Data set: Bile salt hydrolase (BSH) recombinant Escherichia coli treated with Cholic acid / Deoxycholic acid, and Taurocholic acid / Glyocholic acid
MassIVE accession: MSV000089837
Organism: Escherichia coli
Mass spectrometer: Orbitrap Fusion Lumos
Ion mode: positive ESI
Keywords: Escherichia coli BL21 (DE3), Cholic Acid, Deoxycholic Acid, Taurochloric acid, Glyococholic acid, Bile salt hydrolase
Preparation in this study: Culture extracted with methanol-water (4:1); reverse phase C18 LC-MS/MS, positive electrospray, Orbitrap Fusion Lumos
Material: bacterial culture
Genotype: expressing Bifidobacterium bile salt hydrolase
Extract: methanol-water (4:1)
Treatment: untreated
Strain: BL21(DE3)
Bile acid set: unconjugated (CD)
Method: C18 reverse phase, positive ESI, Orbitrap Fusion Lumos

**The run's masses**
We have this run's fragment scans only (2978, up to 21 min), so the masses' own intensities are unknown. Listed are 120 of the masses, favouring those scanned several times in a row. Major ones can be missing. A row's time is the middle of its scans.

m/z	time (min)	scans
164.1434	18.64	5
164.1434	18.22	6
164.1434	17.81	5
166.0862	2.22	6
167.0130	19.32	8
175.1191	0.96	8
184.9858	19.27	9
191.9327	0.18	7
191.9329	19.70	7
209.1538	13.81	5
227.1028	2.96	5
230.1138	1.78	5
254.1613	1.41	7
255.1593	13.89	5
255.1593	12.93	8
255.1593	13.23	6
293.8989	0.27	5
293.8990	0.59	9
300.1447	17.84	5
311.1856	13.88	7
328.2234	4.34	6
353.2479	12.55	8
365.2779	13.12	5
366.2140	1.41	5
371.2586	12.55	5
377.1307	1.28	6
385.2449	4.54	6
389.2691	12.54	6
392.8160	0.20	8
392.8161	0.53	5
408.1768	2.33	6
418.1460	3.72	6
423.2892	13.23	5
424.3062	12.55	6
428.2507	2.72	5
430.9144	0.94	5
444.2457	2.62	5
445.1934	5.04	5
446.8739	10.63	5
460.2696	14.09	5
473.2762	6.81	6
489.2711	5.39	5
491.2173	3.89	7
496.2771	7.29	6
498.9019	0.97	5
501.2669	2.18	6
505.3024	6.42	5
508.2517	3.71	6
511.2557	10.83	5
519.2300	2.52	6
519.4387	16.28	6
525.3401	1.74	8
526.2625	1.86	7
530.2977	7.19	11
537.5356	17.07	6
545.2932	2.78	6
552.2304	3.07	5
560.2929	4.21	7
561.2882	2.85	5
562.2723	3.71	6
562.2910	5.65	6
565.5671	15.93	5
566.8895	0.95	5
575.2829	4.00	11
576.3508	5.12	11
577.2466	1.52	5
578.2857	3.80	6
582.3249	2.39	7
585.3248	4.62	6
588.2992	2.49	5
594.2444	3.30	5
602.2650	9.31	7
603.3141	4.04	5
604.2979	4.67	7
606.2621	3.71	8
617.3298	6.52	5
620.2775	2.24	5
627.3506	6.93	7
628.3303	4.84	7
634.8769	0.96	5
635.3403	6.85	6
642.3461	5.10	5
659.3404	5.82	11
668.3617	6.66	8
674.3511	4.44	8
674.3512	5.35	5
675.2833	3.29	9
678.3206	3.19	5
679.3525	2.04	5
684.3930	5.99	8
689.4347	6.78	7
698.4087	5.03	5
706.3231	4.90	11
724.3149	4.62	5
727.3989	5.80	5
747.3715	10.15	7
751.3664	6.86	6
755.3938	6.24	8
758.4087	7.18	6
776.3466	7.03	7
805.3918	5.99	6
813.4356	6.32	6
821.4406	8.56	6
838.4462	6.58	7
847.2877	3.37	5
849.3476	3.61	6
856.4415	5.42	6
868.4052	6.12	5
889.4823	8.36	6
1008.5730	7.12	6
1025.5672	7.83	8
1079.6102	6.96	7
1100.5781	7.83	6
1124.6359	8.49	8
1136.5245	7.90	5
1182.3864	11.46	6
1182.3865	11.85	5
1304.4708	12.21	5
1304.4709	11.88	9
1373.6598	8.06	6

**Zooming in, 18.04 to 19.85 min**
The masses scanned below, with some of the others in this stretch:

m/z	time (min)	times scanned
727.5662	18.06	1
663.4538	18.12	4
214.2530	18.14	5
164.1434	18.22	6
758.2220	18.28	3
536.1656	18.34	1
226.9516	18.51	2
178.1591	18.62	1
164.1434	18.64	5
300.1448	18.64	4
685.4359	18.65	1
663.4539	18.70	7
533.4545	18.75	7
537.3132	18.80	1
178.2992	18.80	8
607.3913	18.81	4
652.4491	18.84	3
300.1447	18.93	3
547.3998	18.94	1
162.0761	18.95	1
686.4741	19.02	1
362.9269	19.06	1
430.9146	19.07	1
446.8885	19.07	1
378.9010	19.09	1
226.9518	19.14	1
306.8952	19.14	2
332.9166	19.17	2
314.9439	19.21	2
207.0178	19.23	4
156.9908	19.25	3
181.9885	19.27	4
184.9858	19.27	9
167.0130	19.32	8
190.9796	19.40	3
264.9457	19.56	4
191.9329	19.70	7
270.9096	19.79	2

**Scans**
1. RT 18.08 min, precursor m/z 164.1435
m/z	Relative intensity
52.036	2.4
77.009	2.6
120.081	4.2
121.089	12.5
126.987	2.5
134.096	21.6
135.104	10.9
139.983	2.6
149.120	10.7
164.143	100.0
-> Ion C11H18N+, likely [M+H]+ of C11H17N; structure open. Estimated probability 0.94. Class: Pyridines and derivatives.
Assigned peaks:
120.081 = C8H10N+ (C3H8 lost)
121.089 = C8H11N+•
134.096 = C9H12N+ (C2H6 lost)
135.104 = C9H13N+•
149.120 = C10H15N+•
164.143 = C11H18N+ precursor

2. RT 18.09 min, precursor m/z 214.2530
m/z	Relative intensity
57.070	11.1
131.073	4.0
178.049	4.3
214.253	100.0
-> Composition C14H32N+; not identified further. Estimated probability 0.99. Class: Organonitrogen compounds.
Assigned peaks:
57.070 = C4H9+
214.253 = C14H32N+ precursor

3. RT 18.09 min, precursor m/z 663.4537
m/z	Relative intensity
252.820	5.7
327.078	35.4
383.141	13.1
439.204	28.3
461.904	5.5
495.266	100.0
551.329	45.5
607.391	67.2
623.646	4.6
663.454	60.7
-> C42H63O4P, [M+H]+: Tris(2,4-di-tert-butylphenyl)phosphate or an isomer (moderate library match). CC(C)(C)c1ccc(OP(=O)(Oc2ccc(C(C)(C)C)cc2C(C)(C)C)Oc2ccc(C(C)(C)C)cc2C(C)(C)C)c(C(C)(C)C)c1. Belongs to Organic phosphoric acids and derivatives.
Assigned peaks:
383.141 = C22H24O4P+
439.204 = C26H32O4P+
495.266 = C30H40O4P+
551.329 = C34H48O4P+
607.391 = C38H56O4P+ (C4H8 lost)
663.454 = C42H64O4P+ precursor

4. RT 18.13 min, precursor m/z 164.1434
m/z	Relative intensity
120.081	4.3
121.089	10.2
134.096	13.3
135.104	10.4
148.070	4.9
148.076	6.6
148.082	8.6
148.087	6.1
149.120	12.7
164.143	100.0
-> Composition C11H18N+; not identified further. Estimated probability 1.00.
Assigned peaks:
120.081 = C8H10N+ (C3H8 lost)
121.089 = C8H11N+•
134.096 = C9H12N+ (C2H6 lost)
135.104 = C9H13N+•
149.120 = C10H15N+•
164.143 = C11H18N+ precursor
Candidates for C11H18N [M]+, with the chance of each:
7% (2-ethylphenyl)-trimethylazanium, CCc1ccccc1[N+](C)(C)C
6% diethyl-methyl-phenylazanium, CC[N+](C)(CC)c1ccccc1
4% ethyl-dimethyl-(2-methylphenyl)azanium, CC[N+](C)(C)c1ccccc1C
3% ethyl-dimethyl-(4-methylphenyl)azanium, CC[N+](C)(C)c1ccc(C)cc1
80% not listed

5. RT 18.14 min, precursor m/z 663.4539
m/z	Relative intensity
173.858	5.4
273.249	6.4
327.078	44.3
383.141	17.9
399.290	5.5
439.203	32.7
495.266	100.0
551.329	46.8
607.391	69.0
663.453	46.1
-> [M+H]+ of C42H63O4P. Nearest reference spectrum Tris(2,4-di-tert-butylphenyl)phosphate, CC(C)(C)c1ccc(OP(=O)(Oc2ccc(C(C)(C)C)cc2C(C)(C)C)Oc2ccc(C(C)(C)C)cc2C(C)(C)C)c(C(C)(C)C)c1; the fit is partial, so an isomer is as likely. Class: Organic acids and derivatives > Organic phosphoric acids and derivatives.
Assigned peaks:
383.141 = C22H24O4P+
439.203 = C26H32O4P+
495.266 = C30H40O4P+
551.329 = C34H48O4P+
607.391 = C38H56O4P+ (C4H8 lost)
663.453 = C42H64O4P+ precursor

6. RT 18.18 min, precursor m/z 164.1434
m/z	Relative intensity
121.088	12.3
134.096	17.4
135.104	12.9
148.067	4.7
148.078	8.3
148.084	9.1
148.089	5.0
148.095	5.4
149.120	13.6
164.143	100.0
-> Composition C11H18N+; not identified further. Estimated probability 1.00.
Assigned peaks:
121.088 = C8H11N+•
134.096 = C9H12N+ (C2H6 lost)
135.104 = C9H13N+•
149.120 = C10H15N+•
164.143 = C11H18N+ precursor
Candidates for C11H18N [M]+, with the chance of each:
7% (2-ethylphenyl)-trimethylazanium, CCc1ccccc1[N+](C)(C)C
6% diethyl-methyl-phenylazanium, CC[N+](C)(CC)c1ccccc1
4% ethyl-dimethyl-(2-methylphenyl)azanium, CC[N+](C)(C)c1ccccc1C
3% ethyl-dimethyl-(4-methylphenyl)azanium, CC[N+](C)(C)c1ccc(C)cc1
80% not listed

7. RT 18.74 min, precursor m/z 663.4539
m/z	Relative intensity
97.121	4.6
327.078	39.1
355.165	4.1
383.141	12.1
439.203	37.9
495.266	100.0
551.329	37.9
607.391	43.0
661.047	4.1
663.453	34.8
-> [M+H]+ of C42H63O4P, probably Tris(2,4-di-tert-butylphenyl)phosphate, CC(C)(C)c1ccc(OP(=O)(Oc2ccc(C(C)(C)C)cc2C(C)(C)C)Oc2ccc(C(C)(C)C)cc2C(C)(C)C)c(C(C)(C)C)c1. Estimated probability 0.77. Class: Organic phosphoric acids and derivatives.
Assigned peaks:
327.078 = C18H16O4P+
383.141 = C22H24O4P+
439.203 = C26H32O4P+
495.266 = C30H40O4P+
551.329 = C34H48O4P+
607.391 = C38H56O4P+ (C4H8 lost)
663.453 = C42H64O4P+ precursor
Candidates for C42H63O4P [M+H]+, with the chance of each:
77% Tris(2,4-di-tert-butylphenyl)phosphate, CC(C)(C)c1ccc(OP(=O)(Oc2ccc(C(C)(C)C)cc2C(C)(C)C)Oc2ccc(C(C)(C)C)cc2C(C)(C)C)c(C(C)(C)C)c1
4% tris(3,5-ditert-butylphenyl) phosphate, CC(C)(C)c1cc(OP(=O)(Oc2cc(C(C)(C)C)cc(C(C)(C)C)c2)Oc2cc(C(C)(C)C)cc(C(C)(C)C)c2)cc(C(C)(C)C)c1
19% not listed

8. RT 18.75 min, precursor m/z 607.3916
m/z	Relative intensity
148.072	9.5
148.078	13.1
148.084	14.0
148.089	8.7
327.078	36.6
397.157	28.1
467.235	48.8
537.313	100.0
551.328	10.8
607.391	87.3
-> Ion C38H56O4P+, likely [M+H]+ of C38H55O4P; structure open. Estimated probability 0.87. Class: Organic phosphoric acids and derivatives.
Assigned peaks:
327.078 = C18H16O4P+
397.157 = C23H26O4P+
467.235 = C28H36O4P+
537.313 = C33H46O4P+ (C5H10 lost)
551.328 = C34H48O4P+ (C4H8 lost)
607.391 = C38H56O4P+ precursor

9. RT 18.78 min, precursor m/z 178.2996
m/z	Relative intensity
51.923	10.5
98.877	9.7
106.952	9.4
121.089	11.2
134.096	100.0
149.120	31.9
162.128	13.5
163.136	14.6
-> No formula scored well. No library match.

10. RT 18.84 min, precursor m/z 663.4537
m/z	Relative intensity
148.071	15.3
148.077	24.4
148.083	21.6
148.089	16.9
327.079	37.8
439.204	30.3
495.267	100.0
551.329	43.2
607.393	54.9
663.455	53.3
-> Tentatively Tris(2,4-di-tert-butylphenyl)phosphate, CC(C)(C)c1ccc(OP(=O)(Oc2ccc(C(C)(C)C)cc2C(C)(C)C)Oc2ccc(C(C)(C)C)cc2C(C)(C)C)c(C(C)(C)C)c1 or a related isomer (C42H63O4P, [M+H]+). Estimated probability 0.65. Class: Organic phosphoric acids and derivatives.
Assigned peaks:
327.079 = C18H16O4P+
495.267 = C30H40O4P+
551.329 = C34H48O4P+
663.455 = C42H64O4P+ precursor
Candidates for C42H63O4P [M+H]+, with the chance of each:
18% Tris(2,4-di-tert-butylphenyl)phosphate, CC(C)(C)c1ccc(OP(=O)(Oc2ccc(C(C)(C)C)cc2C(C)(C)C)Oc2ccc(C(C)(C)C)cc2C(C)(C)C)c(C(C)(C)C)c1
8% tris(3,5-ditert-butylphenyl) phosphate, CC(C)(C)c1cc(OP(=O)(Oc2cc(C(C)(C)C)cc(C(C)(C)C)c2)Oc2cc(C(C)(C)C)cc(C(C)(C)C)c2)cc(C(C)(C)C)c1
6% tris(2,5-ditert-butylphenyl) phosphate, CC(C)(C)c1ccc(C(C)(C)C)c(OP(=O)(Oc2cc(C(C)(C)C)ccc2C(C)(C)C)Oc2cc(C(C)(C)C)ccc2C(C)(C)C)c1
4% tris[2-(2,4,4-trimethylpentan-2-yl)phenyl] phosphate, CC(C)(C)CC(C)(C)c1ccccc1OP(=O)(Oc1ccccc1C(C)(C)CC(C)(C)C)Oc1ccccc1C(C)(C)CC(C)(C)C
64% not listed

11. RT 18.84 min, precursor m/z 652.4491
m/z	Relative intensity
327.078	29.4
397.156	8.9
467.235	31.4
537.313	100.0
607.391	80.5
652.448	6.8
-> Precursor loses C2H7N to 607.391. Ranked ion formulas (unconfirmed): C40H63NO4P+, score 0.34. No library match.

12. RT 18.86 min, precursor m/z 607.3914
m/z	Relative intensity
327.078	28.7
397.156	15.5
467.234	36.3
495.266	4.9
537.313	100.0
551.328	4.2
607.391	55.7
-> Ion C38H56O4P+, likely [M+H]+ of C38H55O4P; structure open. Estimated probability 0.86. Class: Organic phosphoric acids and derivatives.
Assigned peaks:
327.078 = C18H16O4P+
397.156 = C23H26O4P+
467.234 = C28H36O4P+
495.266 = C30H40O4P+
537.313 = C33H46O4P+ (C5H10 lost)
551.328 = C34H48O4P+ (C4H8 lost)
607.391 = C38H56O4P+ precursor
Candidates for C38H55O4P [M+H]+, with the chance of each:
10% CCC(C)(C)c1ccc(OP(=O)(Oc2ccccc2)Oc2ccc(C(C)(C)CC)cc2C(C)(C)CC)c(C(C)(C)CC)c1 (in silico)
6% CCC(C)(C)c1ccc(OP(=O)(Oc2ccc(C(C)(C)CC)cc2)Oc2ccc(C(C)(C)CC)cc2C(C)(C)CC)cc1 (in silico)
84% not listed

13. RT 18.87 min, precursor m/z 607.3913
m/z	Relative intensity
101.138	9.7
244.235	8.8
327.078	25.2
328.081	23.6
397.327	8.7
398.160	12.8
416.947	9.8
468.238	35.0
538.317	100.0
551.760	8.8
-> Best ion formula, uncertain: C38H56O4P+. This ion alone may not settle the call.

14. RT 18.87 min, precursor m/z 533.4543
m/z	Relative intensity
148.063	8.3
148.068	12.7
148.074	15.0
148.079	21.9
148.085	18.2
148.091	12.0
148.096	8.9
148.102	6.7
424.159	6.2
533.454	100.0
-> No formula scored well. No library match.

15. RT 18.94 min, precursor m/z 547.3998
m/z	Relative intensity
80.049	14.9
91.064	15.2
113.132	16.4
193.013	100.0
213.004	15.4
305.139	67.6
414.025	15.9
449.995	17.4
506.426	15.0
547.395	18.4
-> By mass alone: 113.132 C8H17+. Ranked ion formulas (unconfirmed): C33H55O6+, score 0.46. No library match.

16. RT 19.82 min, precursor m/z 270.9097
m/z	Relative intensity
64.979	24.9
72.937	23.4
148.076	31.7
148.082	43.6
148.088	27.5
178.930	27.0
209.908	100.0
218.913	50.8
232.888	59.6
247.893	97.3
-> Likely inorganic or metal-containing ion. Estimated probability 0.80.

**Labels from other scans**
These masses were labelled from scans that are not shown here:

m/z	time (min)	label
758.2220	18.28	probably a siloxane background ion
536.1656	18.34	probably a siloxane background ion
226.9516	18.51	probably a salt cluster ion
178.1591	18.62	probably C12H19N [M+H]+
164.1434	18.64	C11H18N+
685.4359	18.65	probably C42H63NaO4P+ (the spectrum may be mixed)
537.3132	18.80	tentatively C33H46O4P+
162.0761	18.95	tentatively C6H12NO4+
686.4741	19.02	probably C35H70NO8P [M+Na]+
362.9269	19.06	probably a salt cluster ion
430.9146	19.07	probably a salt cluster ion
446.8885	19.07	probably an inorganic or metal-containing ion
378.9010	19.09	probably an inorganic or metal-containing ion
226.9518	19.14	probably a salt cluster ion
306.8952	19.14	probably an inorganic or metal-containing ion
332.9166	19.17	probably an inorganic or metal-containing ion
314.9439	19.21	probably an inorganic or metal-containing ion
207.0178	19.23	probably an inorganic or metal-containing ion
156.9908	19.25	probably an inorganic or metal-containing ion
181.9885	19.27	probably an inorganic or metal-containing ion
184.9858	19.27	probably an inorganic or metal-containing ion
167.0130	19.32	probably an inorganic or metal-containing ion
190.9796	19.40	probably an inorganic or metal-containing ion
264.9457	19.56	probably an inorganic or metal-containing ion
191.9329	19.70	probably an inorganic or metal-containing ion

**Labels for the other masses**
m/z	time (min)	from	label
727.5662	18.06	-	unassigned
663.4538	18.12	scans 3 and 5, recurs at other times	tentatively Tris(2,4-di-tert-butylphenyl)phosphate or an isomer, C42H63O4P [M+H]+, usually a lab contaminant (perhaps background, or a peak's tail)
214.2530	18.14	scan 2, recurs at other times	C14H32N+ (perhaps background, or a peak's tail)
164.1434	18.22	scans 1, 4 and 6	probably C11H17N [M+H]+
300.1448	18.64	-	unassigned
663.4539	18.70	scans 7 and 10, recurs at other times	likely Tris(2,4-di-tert-butylphenyl)phosphate, C42H63O4P [M+H]+, usually a lab contaminant (perhaps background, or a peak's tail)
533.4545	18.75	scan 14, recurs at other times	unassigned (perhaps background, or a peak's tail)
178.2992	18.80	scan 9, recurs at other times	unassigned (perhaps background, or a peak's tail)
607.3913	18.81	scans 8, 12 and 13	probably C38H55O4P [M+H]+
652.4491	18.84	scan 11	unassigned
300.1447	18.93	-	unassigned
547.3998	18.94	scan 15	unassigned
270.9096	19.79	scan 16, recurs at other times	probably an inorganic or metal-containing ion (perhaps background, or a peak's tail)